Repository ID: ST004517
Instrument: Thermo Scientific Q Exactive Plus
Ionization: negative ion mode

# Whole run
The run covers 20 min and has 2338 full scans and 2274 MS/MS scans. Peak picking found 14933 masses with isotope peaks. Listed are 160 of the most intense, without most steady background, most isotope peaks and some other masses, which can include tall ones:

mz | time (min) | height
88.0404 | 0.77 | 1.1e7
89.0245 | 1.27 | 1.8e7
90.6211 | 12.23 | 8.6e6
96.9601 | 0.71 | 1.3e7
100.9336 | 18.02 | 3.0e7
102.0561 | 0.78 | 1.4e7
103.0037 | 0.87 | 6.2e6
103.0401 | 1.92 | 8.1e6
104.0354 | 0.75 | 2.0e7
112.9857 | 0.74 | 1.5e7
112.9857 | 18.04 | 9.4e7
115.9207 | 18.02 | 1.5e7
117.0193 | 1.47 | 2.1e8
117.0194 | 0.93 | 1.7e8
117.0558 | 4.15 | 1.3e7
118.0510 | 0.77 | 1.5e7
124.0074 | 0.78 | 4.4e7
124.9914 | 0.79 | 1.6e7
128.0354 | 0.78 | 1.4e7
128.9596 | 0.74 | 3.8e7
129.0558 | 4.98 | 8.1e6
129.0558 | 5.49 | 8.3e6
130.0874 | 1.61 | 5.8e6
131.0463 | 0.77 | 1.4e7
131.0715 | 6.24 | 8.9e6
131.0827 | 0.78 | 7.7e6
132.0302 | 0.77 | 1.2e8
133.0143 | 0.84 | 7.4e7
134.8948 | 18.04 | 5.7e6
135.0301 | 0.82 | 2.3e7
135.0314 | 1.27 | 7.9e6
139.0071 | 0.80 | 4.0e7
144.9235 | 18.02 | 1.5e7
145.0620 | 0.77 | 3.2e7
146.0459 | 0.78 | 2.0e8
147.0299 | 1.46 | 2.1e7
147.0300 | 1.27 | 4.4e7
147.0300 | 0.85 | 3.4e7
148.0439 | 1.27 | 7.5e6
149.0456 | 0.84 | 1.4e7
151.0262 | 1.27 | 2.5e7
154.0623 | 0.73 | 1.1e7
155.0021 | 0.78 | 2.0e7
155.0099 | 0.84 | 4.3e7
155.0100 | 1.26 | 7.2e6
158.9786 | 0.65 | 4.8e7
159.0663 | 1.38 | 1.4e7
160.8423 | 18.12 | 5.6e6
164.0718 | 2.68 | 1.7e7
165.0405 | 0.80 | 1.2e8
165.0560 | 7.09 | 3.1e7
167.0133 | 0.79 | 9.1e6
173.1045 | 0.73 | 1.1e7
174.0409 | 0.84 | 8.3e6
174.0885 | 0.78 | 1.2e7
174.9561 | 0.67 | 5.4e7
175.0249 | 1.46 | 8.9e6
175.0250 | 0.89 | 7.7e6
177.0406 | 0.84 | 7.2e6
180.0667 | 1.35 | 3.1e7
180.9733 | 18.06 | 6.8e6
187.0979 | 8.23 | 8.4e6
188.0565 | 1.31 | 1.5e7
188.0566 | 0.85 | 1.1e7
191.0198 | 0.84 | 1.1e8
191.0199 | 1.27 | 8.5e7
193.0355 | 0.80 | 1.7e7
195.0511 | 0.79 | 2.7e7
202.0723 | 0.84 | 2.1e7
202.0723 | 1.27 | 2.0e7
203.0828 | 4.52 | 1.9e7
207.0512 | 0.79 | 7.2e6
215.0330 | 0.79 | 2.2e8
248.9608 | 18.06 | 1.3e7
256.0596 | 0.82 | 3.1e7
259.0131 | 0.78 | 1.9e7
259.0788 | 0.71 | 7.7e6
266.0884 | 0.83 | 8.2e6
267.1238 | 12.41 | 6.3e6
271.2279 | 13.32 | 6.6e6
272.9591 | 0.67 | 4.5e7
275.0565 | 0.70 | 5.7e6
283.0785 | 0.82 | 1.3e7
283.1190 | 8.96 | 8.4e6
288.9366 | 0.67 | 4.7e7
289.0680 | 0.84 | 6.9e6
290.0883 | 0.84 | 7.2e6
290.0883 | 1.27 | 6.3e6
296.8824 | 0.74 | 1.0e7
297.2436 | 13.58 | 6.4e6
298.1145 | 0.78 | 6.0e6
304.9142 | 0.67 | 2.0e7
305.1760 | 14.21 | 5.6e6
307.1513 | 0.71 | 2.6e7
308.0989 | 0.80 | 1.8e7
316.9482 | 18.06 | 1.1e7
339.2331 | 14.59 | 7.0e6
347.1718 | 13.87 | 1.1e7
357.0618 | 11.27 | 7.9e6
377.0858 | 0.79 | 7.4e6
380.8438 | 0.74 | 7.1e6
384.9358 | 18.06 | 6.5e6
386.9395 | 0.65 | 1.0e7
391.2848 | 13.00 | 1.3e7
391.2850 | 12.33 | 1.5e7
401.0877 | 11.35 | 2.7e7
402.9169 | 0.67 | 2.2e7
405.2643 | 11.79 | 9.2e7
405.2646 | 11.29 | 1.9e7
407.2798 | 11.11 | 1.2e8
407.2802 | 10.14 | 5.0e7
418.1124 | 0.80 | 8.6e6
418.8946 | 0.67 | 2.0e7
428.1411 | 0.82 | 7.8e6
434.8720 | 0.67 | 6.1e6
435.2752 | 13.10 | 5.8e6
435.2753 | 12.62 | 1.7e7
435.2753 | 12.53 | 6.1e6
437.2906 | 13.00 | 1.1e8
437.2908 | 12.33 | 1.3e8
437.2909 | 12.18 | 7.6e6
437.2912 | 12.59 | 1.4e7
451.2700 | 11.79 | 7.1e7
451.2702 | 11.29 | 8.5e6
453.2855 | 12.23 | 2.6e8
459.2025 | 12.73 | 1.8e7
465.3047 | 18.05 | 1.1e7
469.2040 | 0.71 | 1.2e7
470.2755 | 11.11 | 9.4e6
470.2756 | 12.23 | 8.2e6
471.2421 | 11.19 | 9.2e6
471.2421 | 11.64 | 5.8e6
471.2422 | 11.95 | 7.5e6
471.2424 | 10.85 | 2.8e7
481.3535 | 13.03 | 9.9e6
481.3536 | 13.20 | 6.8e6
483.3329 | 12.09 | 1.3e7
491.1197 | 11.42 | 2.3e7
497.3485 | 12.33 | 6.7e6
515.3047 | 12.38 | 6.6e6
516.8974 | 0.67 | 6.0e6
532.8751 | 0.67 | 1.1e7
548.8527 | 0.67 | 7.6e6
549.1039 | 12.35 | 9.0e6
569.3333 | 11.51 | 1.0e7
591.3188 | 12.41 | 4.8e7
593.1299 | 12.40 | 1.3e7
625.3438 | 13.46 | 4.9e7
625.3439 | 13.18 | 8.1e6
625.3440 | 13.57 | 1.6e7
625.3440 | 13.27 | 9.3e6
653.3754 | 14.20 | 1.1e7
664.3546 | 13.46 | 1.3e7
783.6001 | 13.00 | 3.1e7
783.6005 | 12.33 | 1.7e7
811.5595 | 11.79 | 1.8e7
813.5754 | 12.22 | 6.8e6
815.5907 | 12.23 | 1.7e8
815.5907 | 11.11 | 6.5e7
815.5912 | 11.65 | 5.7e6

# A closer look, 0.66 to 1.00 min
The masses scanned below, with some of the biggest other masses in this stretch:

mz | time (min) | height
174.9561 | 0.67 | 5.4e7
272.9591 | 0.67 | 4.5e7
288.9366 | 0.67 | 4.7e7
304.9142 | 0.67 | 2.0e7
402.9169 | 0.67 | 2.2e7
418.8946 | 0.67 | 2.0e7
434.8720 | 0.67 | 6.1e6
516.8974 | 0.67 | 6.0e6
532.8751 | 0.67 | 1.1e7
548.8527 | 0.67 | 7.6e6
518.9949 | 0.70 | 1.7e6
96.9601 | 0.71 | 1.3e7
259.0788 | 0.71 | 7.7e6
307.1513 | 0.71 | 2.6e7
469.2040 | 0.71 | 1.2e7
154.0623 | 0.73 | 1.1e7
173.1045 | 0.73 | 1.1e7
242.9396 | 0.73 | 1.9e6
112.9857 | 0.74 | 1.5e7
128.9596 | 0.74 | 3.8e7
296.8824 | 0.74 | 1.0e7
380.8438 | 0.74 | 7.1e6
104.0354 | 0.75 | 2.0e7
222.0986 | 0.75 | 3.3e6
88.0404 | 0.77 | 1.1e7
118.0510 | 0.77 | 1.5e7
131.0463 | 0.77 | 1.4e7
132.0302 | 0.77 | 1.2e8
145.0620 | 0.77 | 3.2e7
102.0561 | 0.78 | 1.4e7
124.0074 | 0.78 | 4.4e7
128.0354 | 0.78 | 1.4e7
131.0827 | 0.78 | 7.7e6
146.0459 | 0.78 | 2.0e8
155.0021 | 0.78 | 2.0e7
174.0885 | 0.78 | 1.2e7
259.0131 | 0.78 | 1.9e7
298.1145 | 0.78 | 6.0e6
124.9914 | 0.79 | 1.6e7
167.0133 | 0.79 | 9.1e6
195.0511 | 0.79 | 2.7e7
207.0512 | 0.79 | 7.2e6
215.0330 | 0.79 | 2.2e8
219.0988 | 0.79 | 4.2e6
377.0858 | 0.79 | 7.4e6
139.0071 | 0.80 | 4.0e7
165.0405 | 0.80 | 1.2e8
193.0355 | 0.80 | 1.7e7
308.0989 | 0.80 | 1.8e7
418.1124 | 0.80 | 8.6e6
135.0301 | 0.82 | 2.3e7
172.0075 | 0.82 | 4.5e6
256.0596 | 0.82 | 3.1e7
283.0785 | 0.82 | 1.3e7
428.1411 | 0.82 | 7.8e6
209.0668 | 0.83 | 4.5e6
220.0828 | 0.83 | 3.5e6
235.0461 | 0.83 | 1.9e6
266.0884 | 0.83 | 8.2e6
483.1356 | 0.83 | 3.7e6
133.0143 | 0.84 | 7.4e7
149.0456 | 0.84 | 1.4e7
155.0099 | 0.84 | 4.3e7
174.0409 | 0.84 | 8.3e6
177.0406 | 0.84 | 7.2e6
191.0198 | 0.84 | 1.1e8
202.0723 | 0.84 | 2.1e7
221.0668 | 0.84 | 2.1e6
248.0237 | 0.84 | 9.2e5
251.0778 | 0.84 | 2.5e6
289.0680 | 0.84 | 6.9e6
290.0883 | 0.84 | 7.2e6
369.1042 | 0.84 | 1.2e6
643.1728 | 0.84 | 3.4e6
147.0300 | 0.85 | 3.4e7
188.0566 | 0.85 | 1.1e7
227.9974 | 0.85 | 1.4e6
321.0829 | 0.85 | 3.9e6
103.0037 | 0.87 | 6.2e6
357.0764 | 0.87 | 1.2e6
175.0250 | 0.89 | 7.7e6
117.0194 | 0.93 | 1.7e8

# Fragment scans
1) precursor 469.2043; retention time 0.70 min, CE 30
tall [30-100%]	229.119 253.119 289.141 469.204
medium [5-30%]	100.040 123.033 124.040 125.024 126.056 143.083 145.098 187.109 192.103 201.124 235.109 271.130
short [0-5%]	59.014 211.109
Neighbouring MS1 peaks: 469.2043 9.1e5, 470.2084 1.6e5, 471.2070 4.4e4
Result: Ion formula C18H33N2O12-; adduct and structure open. (p = 0.99).
Peak assignments: 59.014 C2H3O2-; 100.040 C4H6NO2-; 123.033 C6H5NO2-•; 124.040 C6H6NO2-; 125.024 C6H5O3-; 126.056 C6H8NO2-; 143.083 C6H11N2O2-; 145.098 C6H13N2O2-; 187.109 C8H15N2O3-; 192.103 C11H14NO2-; 201.124 C9H17N2O3-; 211.109 C10H15N2O3-; 229.119 C10H17N2O4-; 235.109 C12H15N2O3-; 253.119 C12H17N2O4-; 271.130 C12H19N2O5-; 289.141 C12H21N2O6-; 469.204 C18H33N2O12- (precursor)

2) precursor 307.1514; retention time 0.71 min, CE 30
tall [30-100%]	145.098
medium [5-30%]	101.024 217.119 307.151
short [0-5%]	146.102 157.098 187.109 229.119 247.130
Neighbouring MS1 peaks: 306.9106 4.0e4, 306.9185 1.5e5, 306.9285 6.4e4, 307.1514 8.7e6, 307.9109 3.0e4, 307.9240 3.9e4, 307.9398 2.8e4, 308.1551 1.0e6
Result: Ion formula C12H23N2O7-; adduct and structure open. (p = 1.00). Class: Carboxylic acids and derivatives.
Peak assignments: 101.024 C4H5O3-; 145.098 C6H13N2O2-; 217.119 C9H17N2O4-; 307.151 C12H23N2O7- (precursor)

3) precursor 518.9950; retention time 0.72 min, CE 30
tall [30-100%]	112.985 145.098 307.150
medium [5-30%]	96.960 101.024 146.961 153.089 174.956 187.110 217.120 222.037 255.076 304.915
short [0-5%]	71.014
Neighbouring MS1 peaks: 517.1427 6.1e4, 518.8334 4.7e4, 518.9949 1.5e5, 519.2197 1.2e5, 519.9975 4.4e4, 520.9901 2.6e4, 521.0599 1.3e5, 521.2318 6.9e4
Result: Not annotated. The spectrum may be mixed.

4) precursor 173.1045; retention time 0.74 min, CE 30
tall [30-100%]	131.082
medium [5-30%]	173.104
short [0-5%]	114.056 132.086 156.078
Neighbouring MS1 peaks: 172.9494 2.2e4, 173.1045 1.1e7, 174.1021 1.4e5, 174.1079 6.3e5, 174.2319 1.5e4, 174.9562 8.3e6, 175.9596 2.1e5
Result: C6H14N4O2, seen as [M-H]-; assigned to Arginine, NC(N)=NCCCC(N)C(=O)O. (p = 0.92). Class: Carboxylic acids and derivatives.
Chance of each structure for C6H14N4O2 [M-H]-: Arginine, NC(N)=NCCCC(N)C(=O)O (92%); not listed (8%)
Peak assignments: 131.082 C5H11N2O2-; 156.078 C6H10N3O2-; 173.104 C6H13N4O2- (precursor)

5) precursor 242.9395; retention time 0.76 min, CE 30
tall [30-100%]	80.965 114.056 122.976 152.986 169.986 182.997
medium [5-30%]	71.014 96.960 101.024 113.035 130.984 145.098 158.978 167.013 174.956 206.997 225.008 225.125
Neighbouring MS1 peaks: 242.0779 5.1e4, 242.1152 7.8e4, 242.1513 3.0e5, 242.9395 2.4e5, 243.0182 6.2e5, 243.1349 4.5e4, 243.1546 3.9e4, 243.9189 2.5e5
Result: Reads as inorganic or metal-containing ion. A better scan would help confirm this. (p = 0.78) The spectrum may be mixed.

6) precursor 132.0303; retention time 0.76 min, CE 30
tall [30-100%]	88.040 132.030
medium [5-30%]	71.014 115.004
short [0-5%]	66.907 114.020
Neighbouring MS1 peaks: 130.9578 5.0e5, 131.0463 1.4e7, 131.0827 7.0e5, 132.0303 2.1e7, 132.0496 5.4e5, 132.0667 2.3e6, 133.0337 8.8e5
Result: Ion formula C4H6NO4-; adduct and structure open. (p = 1.00). Class: Carboxylic acids and derivatives.
Peak assignments: 71.014 C3H3O2-; 88.040 C3H6NO2-; 114.020 C4H4NO3-; 115.004 C4H3O4-; 132.030 C4H6NO4- (precursor)

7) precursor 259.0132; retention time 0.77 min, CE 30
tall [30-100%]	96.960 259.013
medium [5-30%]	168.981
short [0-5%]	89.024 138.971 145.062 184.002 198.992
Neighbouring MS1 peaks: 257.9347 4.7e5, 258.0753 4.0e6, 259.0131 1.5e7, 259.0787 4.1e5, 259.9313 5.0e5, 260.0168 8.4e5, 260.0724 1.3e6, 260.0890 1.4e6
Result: Ion formula C6H11O9S-; adduct and structure open. (p = 0.99).
Peak assignments: 96.960 HO4S-; 168.981 C3H5O6S-; 259.013 C6H11O9S- (precursor)

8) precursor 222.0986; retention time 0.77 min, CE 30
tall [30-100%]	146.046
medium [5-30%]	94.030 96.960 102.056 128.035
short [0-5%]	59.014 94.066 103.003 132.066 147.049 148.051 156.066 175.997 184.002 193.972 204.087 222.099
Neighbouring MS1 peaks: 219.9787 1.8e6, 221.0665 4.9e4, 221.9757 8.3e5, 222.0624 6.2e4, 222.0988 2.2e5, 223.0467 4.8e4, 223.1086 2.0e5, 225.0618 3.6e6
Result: Best ion formula, uncertain: C8H16NO6-. (p = 0.74) The spectrum may be mixed.
Peak assignments: 94.030 C5H4NO-; 102.056 C4H8NO2-; 128.035 C5H6NO3-; 146.046 C5H8NO4-; 222.099 C8H16NO6- (precursor)

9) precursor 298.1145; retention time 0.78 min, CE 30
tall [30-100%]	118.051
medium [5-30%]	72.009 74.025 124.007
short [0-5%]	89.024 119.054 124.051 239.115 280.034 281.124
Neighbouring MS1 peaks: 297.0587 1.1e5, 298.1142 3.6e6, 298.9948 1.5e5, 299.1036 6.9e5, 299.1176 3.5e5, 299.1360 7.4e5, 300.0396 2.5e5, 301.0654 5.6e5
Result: Likely formula C9H19NO7 ([M+HCOO]-, ion C10H20NO9-). (p = 0.75).
Chance of each structure for C9H19NO7 [M+HCOO]-: CC(O)C(N)C(=O)OCC(O)C(O)C(O)CO (in silico) (16%); not listed (84%)
Peak assignments: 72.009 C2H2NO2-; 74.025 C2H4NO2-; 118.051 C4H8NO3-

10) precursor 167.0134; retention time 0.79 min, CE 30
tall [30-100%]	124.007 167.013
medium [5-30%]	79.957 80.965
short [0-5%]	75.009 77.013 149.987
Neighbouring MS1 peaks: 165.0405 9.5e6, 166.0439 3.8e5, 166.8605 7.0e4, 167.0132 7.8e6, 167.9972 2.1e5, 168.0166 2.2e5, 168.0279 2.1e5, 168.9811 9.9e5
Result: Ion C3H7N2O4S-; neutral C3H8N2O4S, RDBE 1; structure open.
Peak assignments: 80.965 HO3S-; 124.007 C2H6NO3S-; 167.013 C3H7N2O4S- (precursor)

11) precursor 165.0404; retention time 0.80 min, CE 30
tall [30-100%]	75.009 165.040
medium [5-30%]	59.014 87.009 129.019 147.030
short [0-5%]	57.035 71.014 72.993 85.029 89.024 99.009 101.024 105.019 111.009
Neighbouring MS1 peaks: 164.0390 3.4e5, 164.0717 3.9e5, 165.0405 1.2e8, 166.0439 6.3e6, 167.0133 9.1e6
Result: Ion formula C5H9O6-; adduct and structure open. (p = 1.00). Class: Organooxygen compounds.
Peak assignments: 59.014 C2H3O2-; 72.993 C2HO3-; 75.009 C2H3O3-; 87.009 C3H3O3-; 99.009 C4H3O3-; 129.019 C5H5O4-; 147.030 C5H7O5-; 165.040 C5H9O6- (precursor)

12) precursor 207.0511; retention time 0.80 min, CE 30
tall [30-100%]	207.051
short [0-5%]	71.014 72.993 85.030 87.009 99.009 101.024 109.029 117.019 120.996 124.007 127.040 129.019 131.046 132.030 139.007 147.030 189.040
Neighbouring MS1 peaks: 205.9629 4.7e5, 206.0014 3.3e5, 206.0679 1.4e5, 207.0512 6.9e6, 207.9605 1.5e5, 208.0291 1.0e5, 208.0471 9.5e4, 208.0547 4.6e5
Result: Ion formula C7H11O7-; adduct and structure open. (p = 1.00).
Peak assignments: 71.014 C3H3O2-; 72.993 C2HO3-; 85.030 C4H5O2-; 87.009 C3H3O3-; 99.009 C4H3O3-; 101.024 C4H5O3-; 109.029 C6H5O2-; 117.019 C4H5O4-; 127.040 C6H7O3-; 129.019 C5H5O4-; 147.030 C5H7O5-; 189.040 C7H9O6-; 207.051 C7H11O7- (precursor)

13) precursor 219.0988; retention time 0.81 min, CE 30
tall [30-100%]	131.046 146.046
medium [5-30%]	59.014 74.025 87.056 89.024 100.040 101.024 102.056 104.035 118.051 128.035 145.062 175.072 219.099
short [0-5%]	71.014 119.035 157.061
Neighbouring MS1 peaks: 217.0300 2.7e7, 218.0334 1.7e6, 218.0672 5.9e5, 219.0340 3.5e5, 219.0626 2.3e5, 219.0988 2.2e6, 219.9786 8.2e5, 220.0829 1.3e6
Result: Ion formula C8H15N2O5-; adduct and structure open. (p = 1.00). Class: Carboxylic acids and derivatives.
Peak assignments: 59.014 C2H3O2-; 74.025 C2H4NO2-; 87.056 C3H7N2O-; 89.024 C3H5O3-; 100.040 C4H6NO2-; 101.024 C4H5O3-; 102.056 C4H8NO2-; 104.035 C3H6NO3-; 118.051 C4H8NO3-; 119.035 C4H7O4-; 128.035 C5H6NO3-; 131.046 C4H7N2O3-; 145.062 C5H9N2O3-; 146.046 C5H8NO4-; 157.061 C6H9N2O3-; 175.072 C6H11N2O4-; 219.099 C8H15N2O5- (precursor)

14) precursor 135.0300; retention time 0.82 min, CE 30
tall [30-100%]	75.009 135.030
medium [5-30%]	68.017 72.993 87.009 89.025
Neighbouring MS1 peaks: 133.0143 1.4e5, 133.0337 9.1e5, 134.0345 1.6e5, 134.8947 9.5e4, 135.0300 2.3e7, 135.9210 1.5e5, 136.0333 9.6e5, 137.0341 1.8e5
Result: Ion formula C4H7O5-; adduct and structure open. (p = 0.99). Class: Organooxygen compounds.
Peak assignments: 72.993 C2HO3-; 75.009 C2H3O3-; 87.009 C3H3O3-; 89.025 C3H5O3-; 135.030 C4H7O5- (precursor)

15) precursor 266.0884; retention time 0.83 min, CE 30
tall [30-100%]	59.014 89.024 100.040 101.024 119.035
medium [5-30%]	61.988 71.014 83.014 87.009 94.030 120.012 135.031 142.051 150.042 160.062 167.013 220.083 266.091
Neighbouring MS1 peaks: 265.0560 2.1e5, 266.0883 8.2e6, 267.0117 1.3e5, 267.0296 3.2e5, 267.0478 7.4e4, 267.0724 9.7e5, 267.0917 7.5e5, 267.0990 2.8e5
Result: Level 3: C8H15NO6 | [M+HCOO]- | N-acetylglucosamine or isomer | CC(O)=NC1C(O)OC(CO)C(O)C1O The spectrum does not separate it from N-Acetyl-D-Mannosamine (CC(O)=NC(C=O)C(O)C(O)C(O)CO). Compound class: Organic oxygen compounds > Organooxygen compounds.
Peak assignments: 59.014 C2H3O2-; 71.014 C3H3O2-; 83.014 C4H3O2-; 89.024 C3H5O3-; 100.040 C4H6NO2-; 101.024 C4H5O3-; 119.035 C4H7O4-; 142.051 C6H8NO3-; 160.062 C6H10NO4-; 266.091 C9H16NO8- (precursor)

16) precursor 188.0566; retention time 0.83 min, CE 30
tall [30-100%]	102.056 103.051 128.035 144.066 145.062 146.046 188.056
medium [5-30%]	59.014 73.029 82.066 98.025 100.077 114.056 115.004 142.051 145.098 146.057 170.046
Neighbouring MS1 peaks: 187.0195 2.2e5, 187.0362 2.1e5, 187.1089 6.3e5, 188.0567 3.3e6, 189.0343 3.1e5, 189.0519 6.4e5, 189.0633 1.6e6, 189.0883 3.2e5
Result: Ion formula C7H10NO5-; adduct and structure open. (p = 1.00).
Peak assignments: 59.014 C2H3O2-; 73.029 C3H5O2-; 82.066 C5H8N-; 98.025 C4H4NO2-; 100.077 C5H10NO-; 102.056 C4H8NO2-; 114.056 C5H8NO2-; 115.004 C4H3O4-; 128.035 C5H6NO3-; 142.051 C6H8NO3-; 144.066 C6H10NO3-; 146.046 C5H8NO4-; 170.046 C7H8NO4-; 188.056 C7H10NO5- (precursor)

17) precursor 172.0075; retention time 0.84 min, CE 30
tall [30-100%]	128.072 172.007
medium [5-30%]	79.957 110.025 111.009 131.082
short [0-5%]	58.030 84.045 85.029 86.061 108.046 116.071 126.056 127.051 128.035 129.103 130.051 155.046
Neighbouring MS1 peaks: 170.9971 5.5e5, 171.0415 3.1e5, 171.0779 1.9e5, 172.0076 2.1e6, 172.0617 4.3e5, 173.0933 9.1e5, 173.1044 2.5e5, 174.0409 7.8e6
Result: Best ion formula, uncertain: C6H6NO3S-.

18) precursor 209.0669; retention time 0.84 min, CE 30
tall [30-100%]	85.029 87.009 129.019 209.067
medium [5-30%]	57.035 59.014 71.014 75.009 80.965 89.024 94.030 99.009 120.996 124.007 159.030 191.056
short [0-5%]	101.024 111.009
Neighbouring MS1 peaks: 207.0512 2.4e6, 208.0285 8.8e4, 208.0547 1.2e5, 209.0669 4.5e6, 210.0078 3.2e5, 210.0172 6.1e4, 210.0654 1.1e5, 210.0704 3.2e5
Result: Ion formula C7H13O7-; adduct and structure open. (p = 1.00).
Peak assignments: 57.035 C3H5O-; 59.014 C2H3O2-; 71.014 C3H3O2-; 75.009 C2H3O3-; 85.029 C4H5O2-; 87.009 C3H3O3-; 89.024 C3H5O3-; 99.009 C4H3O3-; 101.024 C4H5O3-; 111.009 C5H3O3-; 129.019 C5H5O4-; 159.030 C6H7O5-; 191.056 C7H11O6-; 209.067 C7H13O7- (precursor)

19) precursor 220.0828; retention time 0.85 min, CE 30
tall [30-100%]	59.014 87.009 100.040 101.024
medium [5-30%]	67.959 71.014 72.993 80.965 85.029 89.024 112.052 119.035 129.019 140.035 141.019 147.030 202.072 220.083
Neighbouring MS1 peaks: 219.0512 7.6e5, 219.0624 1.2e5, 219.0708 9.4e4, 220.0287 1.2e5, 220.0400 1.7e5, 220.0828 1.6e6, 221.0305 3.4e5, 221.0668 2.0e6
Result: Elutes with scan 15, and the two masses fit one molecule, C8H15NO6, as [M+HCOO]- there and [M-H]- here. The ion is then C8H14NO6-.
Peak assignments: 59.014 C2H3O2-; 71.014 C3H3O2-; 72.993 C2HO3-; 85.029 C4H5O2-; 87.009 C3H3O3-; 89.024 C3H5O3-; 100.040 C4H6NO2-; 101.024 C4H5O3-; 119.035 C4H7O4-; 129.019 C5H5O4-; 140.035 C6H6NO3-; 141.019 C6H5O4-; 147.030 C5H7O5-; 202.072 C8H12NO5-; 220.083 C8H14NO6- (precursor)

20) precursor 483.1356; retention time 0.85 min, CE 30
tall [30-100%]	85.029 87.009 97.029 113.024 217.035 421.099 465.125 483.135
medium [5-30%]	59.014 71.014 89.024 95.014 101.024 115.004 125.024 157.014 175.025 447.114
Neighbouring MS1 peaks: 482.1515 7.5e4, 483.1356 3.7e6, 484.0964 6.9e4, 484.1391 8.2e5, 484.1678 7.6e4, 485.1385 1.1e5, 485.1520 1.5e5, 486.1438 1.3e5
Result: Likely formula C18H28O15 ([M-H]-, ion C18H27O15-). (p = 0.96). Class: Organooxygen compounds.
Peak assignments: 59.014 C2H3O2-; 71.014 C3H3O2-; 85.029 C4H5O2-; 87.009 C3H3O3-; 89.024 C3H5O3-; 95.014 C5H3O2-; 97.029 C5H5O2-; 101.024 C4H5O3-; 113.024 C5H5O3-; 115.004 C4H3O4-; 125.024 C6H5O3-; 157.014 C6H5O5-; 175.025 C6H7O6-; 217.035 C8H9O7-; 421.099 C16H21O13-; 447.114 C18H23O13-; 465.125 C18H25O14-; 483.135 C18H27O15- (precursor)

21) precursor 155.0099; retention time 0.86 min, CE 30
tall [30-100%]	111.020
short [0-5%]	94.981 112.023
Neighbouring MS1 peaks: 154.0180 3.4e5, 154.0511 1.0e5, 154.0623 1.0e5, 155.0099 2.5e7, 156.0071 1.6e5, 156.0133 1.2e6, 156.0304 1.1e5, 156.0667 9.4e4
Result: Likely formula C5H4N2O4 ([M-H]-, ion C5H3N2O4-). (p = 0.99).
Chance of each structure for C5H4N2O4 [M-H]-: Orotic acid, O=C(O)c1cc(O)nc(O)n1 (36%); not listed (64%)
Peak assignments: 111.020 C4H3N2O2-

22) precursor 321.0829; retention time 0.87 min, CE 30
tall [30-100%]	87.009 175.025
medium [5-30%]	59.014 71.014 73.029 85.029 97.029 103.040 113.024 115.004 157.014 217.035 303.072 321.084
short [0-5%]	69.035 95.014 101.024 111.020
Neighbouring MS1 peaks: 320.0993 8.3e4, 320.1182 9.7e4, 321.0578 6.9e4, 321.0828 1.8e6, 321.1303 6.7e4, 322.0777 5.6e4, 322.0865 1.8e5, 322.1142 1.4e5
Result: Likely formula C12H18O10 ([M-H]-, ion C12H17O10-). (p = 0.99).
Chance of each structure for C12H18O10 [M-H]-: Lepidimoic acid, CC1OC(O)C(OC2OC(C(=O)O)=CC(O)C2O)C(O)C1O (18%); CC(O)C(O)C(O)C(C=O)OC1OC(C(=O)O)=CC(O)C1O (6%); CC(O)C1OC(O)C(OC2OC(C(=O)O)=CC(O)C2O)C1O (6%); O=C1OC(C(O)CO)C(O)=C1OC1OC(CO)C(O)CC1O (3%); not listed (67%)
Peak assignments: 59.014 C2H3O2-; 71.014 C3H3O2-; 73.029 C3H5O2-; 85.029 C4H5O2-; 87.009 C3H3O3-; 97.029 C5H5O2-; 103.040 C4H7O3-; 113.024 C5H5O3-; 115.004 C4H3O4-; 157.014 C6H5O5-; 175.025 C6H7O6-; 217.035 C8H9O7-; 303.072 C12H15O9-; 321.084 C12H17O10- (precursor)

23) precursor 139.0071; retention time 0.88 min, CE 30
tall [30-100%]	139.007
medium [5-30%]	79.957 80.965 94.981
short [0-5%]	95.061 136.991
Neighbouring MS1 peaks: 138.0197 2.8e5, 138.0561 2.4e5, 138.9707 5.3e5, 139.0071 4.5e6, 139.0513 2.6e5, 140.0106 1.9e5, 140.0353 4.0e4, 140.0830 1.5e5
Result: Likely formula C3H8O4S ([M-H]-, ion C3H7O4S-). (p = 0.93).
Chance of each structure for C3H8O4S [M-H]-: 2-hydroxypropane-1-sulfonic acid, CC(O)CS(=O)(=O)O (8%); 3-hydroxypropane-1-sulfonic acid, O=S(=O)(O)CCCO (6%); not listed (86%)
Peak assignments: 80.965 HO3S-; 94.981 CH3O3S-; 139.007 C3H7O4S- (precursor)

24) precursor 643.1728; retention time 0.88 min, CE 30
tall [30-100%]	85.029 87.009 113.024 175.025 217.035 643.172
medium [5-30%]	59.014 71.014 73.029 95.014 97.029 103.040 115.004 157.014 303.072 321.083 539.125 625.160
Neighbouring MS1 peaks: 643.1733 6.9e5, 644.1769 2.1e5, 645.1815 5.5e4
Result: Comes out with scan 22, and together they fit one molecule, C12H18O10, as [M-H]- there and [2M-H]- here. From this scan alone: [M-H]- of C24H36O20; a weak lead is CC1OC(O)C(OC2OC(C(=O)O)C(OC3OC(C)C(O)C(O)C3OC3OC(C(=O)O)=CC(O)C3O)C(O)C2O)C(O)C1O or something close to it. (p = 0.52). Class: Organooxygen compounds.
Chance of each structure for C24H36O20 [M-H]-: CC1OC(O)C(OC2OC(C(=O)O)C(OC3OC(C)C(O)C(O)C3OC3OC(C(=O)O)=CC(O)C3O)C(O)C2O)C(O)C1O (34%); not listed (66%)
Peak assignments: 59.014 C2H3O2-; 71.014 C3H3O2-; 73.029 C3H5O2-; 85.029 C4H5O2-; 87.009 C3H3O3-; 95.014 C5H3O2-; 97.029 C5H5O2-; 103.040 C4H7O3-; 113.024 C5H5O3-; 115.004 C4H3O4-; 157.014 C6H5O5-; 175.025 C6H7O6-; 217.035 C8H9O7-; 303.072 C12H15O9-; 321.083 C12H17O10-; 539.125 C20H27O17-; 625.160 C24H33O19-; 643.172 C24H35O20- (precursor)

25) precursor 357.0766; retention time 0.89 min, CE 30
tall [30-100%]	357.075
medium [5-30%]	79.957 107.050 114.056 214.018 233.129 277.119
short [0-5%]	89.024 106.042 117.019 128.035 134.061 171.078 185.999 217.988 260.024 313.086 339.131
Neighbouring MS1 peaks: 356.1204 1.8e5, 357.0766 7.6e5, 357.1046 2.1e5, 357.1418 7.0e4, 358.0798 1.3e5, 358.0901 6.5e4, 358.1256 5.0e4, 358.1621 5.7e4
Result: Likely formula C14H18N2O7S ([M-H]-, ion C14H17N2O7S-). (p = 0.97). Class: Carboxylic acids and derivatives.
Chance of each structure for C14H18N2O7S [M-H]-: NC(Cc1ccc(OS(=O)(=O)O)cc1)C(=O)N1CCCC1C(=O)O (in silico) (19%); not listed (81%)
Peak assignments: 89.024 C3H5O3-; 106.042 C7H6O-•; 107.050 C7H7O-; 114.056 C5H8NO2-; 117.019 C4H5O4-; 128.035 C5H6NO3-; 134.061 C8H8NO-; 171.078 C7H11N2O3-; 185.999 C7H6O4S-•; 214.018 C8H8NO4S-; 233.129 C13H17N2O2-; 260.024 C9H10NO6S-; 277.119 C14H17N2O4-; 313.086 C13H17N2O5S-; 357.075 C14H17N2O7S- (precursor)

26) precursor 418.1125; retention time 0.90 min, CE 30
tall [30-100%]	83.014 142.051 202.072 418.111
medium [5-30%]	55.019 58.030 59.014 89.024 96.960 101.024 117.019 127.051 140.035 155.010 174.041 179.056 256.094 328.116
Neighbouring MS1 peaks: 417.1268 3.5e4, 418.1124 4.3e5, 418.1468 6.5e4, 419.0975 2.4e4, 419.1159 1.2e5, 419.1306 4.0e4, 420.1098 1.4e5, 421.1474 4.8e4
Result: [M+Cl]- of C14H25NO11; a weak lead is Glycan Lacto-N-biose, CC(=O)NC1C(O)OC(CO)C(O)C1OC1OC(CO)C(O)C(O)C1O or something close to it. Another ion of the same compound would help confirm this. (p = 0.62).
Peak assignments: 55.019 C3H3O-; 58.030 C2H4NO-; 59.014 C2H3O2-; 83.014 C4H3O2-; 89.024 C3H5O3-; 101.024 C4H5O3-; 117.019 C4H5O4-; 140.035 C6H6NO3-; 142.051 C6H8NO3-; 174.041 C6H8NO5-; 179.056 C6H11O6-; 202.072 C8H12NO5-; 328.116 C12H23ClNO7-; 418.111 C14H25ClNO11- (precursor)

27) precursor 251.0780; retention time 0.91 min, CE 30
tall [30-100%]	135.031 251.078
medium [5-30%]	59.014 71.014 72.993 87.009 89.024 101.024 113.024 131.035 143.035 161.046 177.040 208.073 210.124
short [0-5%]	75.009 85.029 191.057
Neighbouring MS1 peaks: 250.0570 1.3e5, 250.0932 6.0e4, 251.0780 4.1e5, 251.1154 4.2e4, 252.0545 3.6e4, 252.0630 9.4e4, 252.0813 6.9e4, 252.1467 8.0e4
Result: Ion formula C10H11N4O4-; adduct and structure open. (p = 0.94).
Peak assignments: 59.014 C2H3O2-; 71.014 C3H3O2-; 72.993 C2HO3-; 75.009 C2H3O3-; 85.029 C4H5O2-; 87.009 C3H3O3-; 89.024 C3H5O3-; 101.024 C4H5O3-; 113.024 C5H5O3-; 131.035 C5H7O4-; 135.031 C5H3N4O-; 143.035 C6H7O4-; 161.046 C7H5N4O-; 191.057 C8H7N4O2-; 208.073 C9H10N3O3-; 251.078 C10H11N4O4- (precursor)

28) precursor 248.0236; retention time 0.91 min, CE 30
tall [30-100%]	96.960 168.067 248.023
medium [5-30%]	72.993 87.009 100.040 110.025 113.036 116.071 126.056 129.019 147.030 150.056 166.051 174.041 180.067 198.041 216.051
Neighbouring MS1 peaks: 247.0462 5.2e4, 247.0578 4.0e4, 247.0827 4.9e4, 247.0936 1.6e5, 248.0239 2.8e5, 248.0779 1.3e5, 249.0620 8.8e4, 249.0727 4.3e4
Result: Best ion formula, uncertain: C8H10NO6S-. (p = 0.79).
Peak assignments: 72.993 C2HO3-; 87.009 C3H3O3-; 96.960 HO4S-; 100.040 C4H6NO2-; 110.025 C5H4NO2-; 116.071 C5H10NO2-; 126.056 C6H8NO2-; 129.019 C5H5O4-; 147.030 C5H7O5-; 150.056 C8H8NO2-; 166.051 C8H8NO3-; 168.067 C8H10NO3-; 174.041 C6H8NO5-; 198.041 C8H8NO5-; 216.051 C8H10NO6-; 248.023 C8H10NO6S- (precursor)

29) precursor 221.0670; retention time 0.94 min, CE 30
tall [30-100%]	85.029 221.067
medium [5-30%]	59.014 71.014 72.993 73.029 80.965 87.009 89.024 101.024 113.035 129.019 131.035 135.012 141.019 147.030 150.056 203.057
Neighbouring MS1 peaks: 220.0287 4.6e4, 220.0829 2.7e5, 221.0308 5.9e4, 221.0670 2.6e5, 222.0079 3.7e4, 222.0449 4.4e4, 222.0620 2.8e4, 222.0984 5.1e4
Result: Ion formula C8H13O7-; adduct and structure open. (p = 1.00).
Peak assignments: 59.014 C2H3O2-; 71.014 C3H3O2-; 72.993 C2HO3-; 73.029 C3H5O2-; 85.029 C4H5O2-; 87.009 C3H3O3-; 89.024 C3H5O3-; 101.024 C4H5O3-; 129.019 C5H5O4-; 131.035 C5H7O4-; 141.019 C6H5O4-; 147.030 C5H7O5-; 221.067 C8H13O7- (precursor)

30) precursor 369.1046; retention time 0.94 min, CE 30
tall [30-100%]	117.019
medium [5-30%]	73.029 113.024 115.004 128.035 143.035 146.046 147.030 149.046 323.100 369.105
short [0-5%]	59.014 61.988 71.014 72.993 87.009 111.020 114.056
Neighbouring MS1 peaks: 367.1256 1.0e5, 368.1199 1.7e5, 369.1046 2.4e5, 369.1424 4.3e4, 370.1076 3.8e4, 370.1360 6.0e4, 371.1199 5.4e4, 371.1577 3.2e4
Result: Ion formula C13H21O12-; adduct and structure open. Another ion of the same compound would help confirm this. (p = 0.95).
Peak assignments: 59.014 C2H3O2-; 71.014 C3H3O2-; 72.993 C2HO3-; 73.029 C3H5O2-; 87.009 C3H3O3-; 113.024 C5H5O3-; 115.004 C4H3O4-; 117.019 C4H5O4-; 143.035 C6H7O4-; 147.030 C5H7O5-; 149.046 C5H9O5-; 369.105 C13H21O12- (precursor)

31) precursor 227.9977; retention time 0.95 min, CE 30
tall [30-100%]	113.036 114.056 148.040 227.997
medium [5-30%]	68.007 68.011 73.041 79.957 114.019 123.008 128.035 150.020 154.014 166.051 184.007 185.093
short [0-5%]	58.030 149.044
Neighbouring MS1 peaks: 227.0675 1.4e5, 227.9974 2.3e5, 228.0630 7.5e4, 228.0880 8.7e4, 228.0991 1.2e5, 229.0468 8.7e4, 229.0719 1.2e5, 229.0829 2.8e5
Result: Best ion formula, uncertain: C8H6NO5S-. The call may need more than this one scan. (p = 0.54) The spectrum may be mixed.
Peak assignments: 114.019 C4H4NO3-; 128.035 C5H6NO3-; 148.040 C8H6NO2-; 150.020 C7H4NO3-; 154.014 C6H4NO4-; 184.007 C7H6NO3S-; 227.997 C8H6NO5S- (precursor)

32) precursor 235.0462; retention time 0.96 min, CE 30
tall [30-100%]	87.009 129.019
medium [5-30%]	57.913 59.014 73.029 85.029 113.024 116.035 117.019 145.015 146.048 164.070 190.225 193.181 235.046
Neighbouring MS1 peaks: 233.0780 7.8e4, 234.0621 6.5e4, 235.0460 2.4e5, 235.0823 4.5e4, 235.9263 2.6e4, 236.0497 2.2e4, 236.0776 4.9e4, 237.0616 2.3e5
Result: Ion formula C8H11O8-; adduct and structure open. (p = 1.00).
Peak assignments: 59.014 C2H3O2-; 73.029 C3H5O2-; 85.029 C4H5O2-; 87.009 C3H3O3-; 113.024 C5H5O3-; 117.019 C4H5O4-; 129.019 C5H5O4-; 145.015 C5H5O5-; 235.046 C8H11O8- (precursor)

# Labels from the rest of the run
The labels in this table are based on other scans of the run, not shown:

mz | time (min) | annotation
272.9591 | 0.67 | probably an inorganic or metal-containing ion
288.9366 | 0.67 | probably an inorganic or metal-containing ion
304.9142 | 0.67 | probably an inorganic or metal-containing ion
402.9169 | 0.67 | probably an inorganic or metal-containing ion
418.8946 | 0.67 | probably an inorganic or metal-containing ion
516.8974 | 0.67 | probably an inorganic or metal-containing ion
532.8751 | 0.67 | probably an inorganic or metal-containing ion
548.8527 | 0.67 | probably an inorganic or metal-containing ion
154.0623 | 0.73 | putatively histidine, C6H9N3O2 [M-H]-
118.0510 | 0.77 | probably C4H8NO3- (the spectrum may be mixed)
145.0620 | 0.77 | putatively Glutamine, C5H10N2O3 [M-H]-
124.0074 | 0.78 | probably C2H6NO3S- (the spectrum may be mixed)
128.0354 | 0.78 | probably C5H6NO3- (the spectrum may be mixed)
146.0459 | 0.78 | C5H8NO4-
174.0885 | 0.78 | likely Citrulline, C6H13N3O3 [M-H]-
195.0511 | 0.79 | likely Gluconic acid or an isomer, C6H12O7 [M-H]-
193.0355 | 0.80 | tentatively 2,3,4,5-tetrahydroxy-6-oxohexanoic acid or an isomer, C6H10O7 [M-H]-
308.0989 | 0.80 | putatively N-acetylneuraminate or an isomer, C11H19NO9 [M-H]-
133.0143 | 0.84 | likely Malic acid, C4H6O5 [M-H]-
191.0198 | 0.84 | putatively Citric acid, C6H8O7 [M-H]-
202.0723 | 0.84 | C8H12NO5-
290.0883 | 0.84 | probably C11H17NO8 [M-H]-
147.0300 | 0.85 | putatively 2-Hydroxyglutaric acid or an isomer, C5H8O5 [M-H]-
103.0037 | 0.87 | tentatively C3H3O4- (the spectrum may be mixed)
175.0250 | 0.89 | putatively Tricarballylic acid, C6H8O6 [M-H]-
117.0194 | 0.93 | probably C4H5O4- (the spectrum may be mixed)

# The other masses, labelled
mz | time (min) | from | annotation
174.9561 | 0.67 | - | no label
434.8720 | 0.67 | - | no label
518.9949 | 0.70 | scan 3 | no label
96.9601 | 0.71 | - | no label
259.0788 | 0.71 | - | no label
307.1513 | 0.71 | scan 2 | C12H23N2O7-
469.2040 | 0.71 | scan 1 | C18H33N2O12-
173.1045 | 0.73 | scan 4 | Arginine, C6H14N4O2 [M-H]-
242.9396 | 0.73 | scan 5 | probably an inorganic or metal-containing ion
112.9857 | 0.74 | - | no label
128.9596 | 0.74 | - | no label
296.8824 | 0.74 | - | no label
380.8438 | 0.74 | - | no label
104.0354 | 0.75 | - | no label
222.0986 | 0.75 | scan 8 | tentatively C8H16NO6- (the spectrum may be mixed)
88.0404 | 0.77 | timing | probably an in-source fragment of the molecule that gives 132.0302 (C4H6NO4-)
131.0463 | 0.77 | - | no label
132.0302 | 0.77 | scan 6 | C4H6NO4-
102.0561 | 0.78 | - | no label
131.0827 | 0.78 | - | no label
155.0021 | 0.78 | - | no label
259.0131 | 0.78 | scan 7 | C6H11O9S-
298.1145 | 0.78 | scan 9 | probably C9H19NO7 [M+HCOO]-
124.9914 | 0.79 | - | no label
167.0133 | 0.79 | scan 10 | C3H7N2O4S-
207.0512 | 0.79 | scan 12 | C7H11O7-
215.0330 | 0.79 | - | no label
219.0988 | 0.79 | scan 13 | C8H15N2O5-
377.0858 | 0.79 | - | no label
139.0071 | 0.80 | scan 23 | probably C3H8O4S [M-H]-
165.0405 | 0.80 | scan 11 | C5H9O6-
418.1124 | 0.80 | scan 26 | tentatively Glycan Lacto-N-biose or an isomer, C14H25NO11 [M+Cl]-
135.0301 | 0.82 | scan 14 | C4H7O5-
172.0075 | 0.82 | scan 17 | tentatively C6H6NO3S-
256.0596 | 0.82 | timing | probably [M+Cl]- of the molecule that gives 266.0884 (tentatively N-acetylglucosamine or an isomer)
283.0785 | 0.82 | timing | probably [M+NO3]- of the molecule that gives 266.0884 (tentatively N-acetylglucosamine or an isomer)
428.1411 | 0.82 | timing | probably [M+HCOO]- of the molecule that gives 418.1124 (tentatively Glycan Lacto-N-biose or an isomer)
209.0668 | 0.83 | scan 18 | C7H13O7-
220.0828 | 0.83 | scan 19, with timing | probably [M-H]- of the molecule that gives 266.0884 (tentatively N-acetylglucosamine or an isomer)
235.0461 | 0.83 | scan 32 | C8H11O8-
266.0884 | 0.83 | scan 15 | tentatively N-acetylglucosamine or an isomer, C8H15NO6 [M+HCOO]-
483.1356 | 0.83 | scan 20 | probably C18H28O15 [M-H]-
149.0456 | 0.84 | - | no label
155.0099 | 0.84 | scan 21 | probably C5H4N2O4 [M-H]-
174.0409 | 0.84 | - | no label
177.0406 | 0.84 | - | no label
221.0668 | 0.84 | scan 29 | C8H13O7-
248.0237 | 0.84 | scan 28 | tentatively C8H10NO6S-
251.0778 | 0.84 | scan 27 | C10H11N4O4-
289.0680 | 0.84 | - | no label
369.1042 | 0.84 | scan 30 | probably C13H21O12-
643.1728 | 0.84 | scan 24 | tentatively CC1OC(O)C(OC2OC(C(=O)O)C(OC3OC(C)C(O)C(O)C3OC3OC(C(=O)O)=CC(O)C3O)C(O)C2O)C(O)C1O or an isomer, C24H36O20 [M-H]-
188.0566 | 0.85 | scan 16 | C7H10NO5-
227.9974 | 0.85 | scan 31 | tentatively C8H6NO5S- (the spectrum may be mixed)
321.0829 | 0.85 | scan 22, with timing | C12H17O10-, probably an in-source fragment of the molecule that gives 643.1728 (C24H36O20)
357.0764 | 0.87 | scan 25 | probably C14H18N2O7S [M-H]-

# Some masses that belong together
- At 0.80 min, 2 masses probably come from one molecule, tentatively Glycan Lacto-N-biose or an isomer (C14H25NO11): 418.1124 [M+Cl]- and 428.1411 [M+HCOO]-.
- At 0.83 min, 4 masses probably come from one molecule, tentatively N-acetylglucosamine or an isomer (C8H15NO6): 266.0884 [M+HCOO]-, 220.0828 [M-H]-, 256.0596 [M+Cl]- and 283.0785 [M+NO3]-.
- At 0.84 min, 2 masses probably come from one molecule, tentatively CC1OC(O)C(OC2OC(C(=O)O)C(OC3OC(C)C(O)C(O)C3OC3OC(C(=O)O)=CC(O)C3O)C(O)C2O)C(O)C1O or an isomer (C24H36O20): 643.1728 [M-H]- and 321.0829 fragment.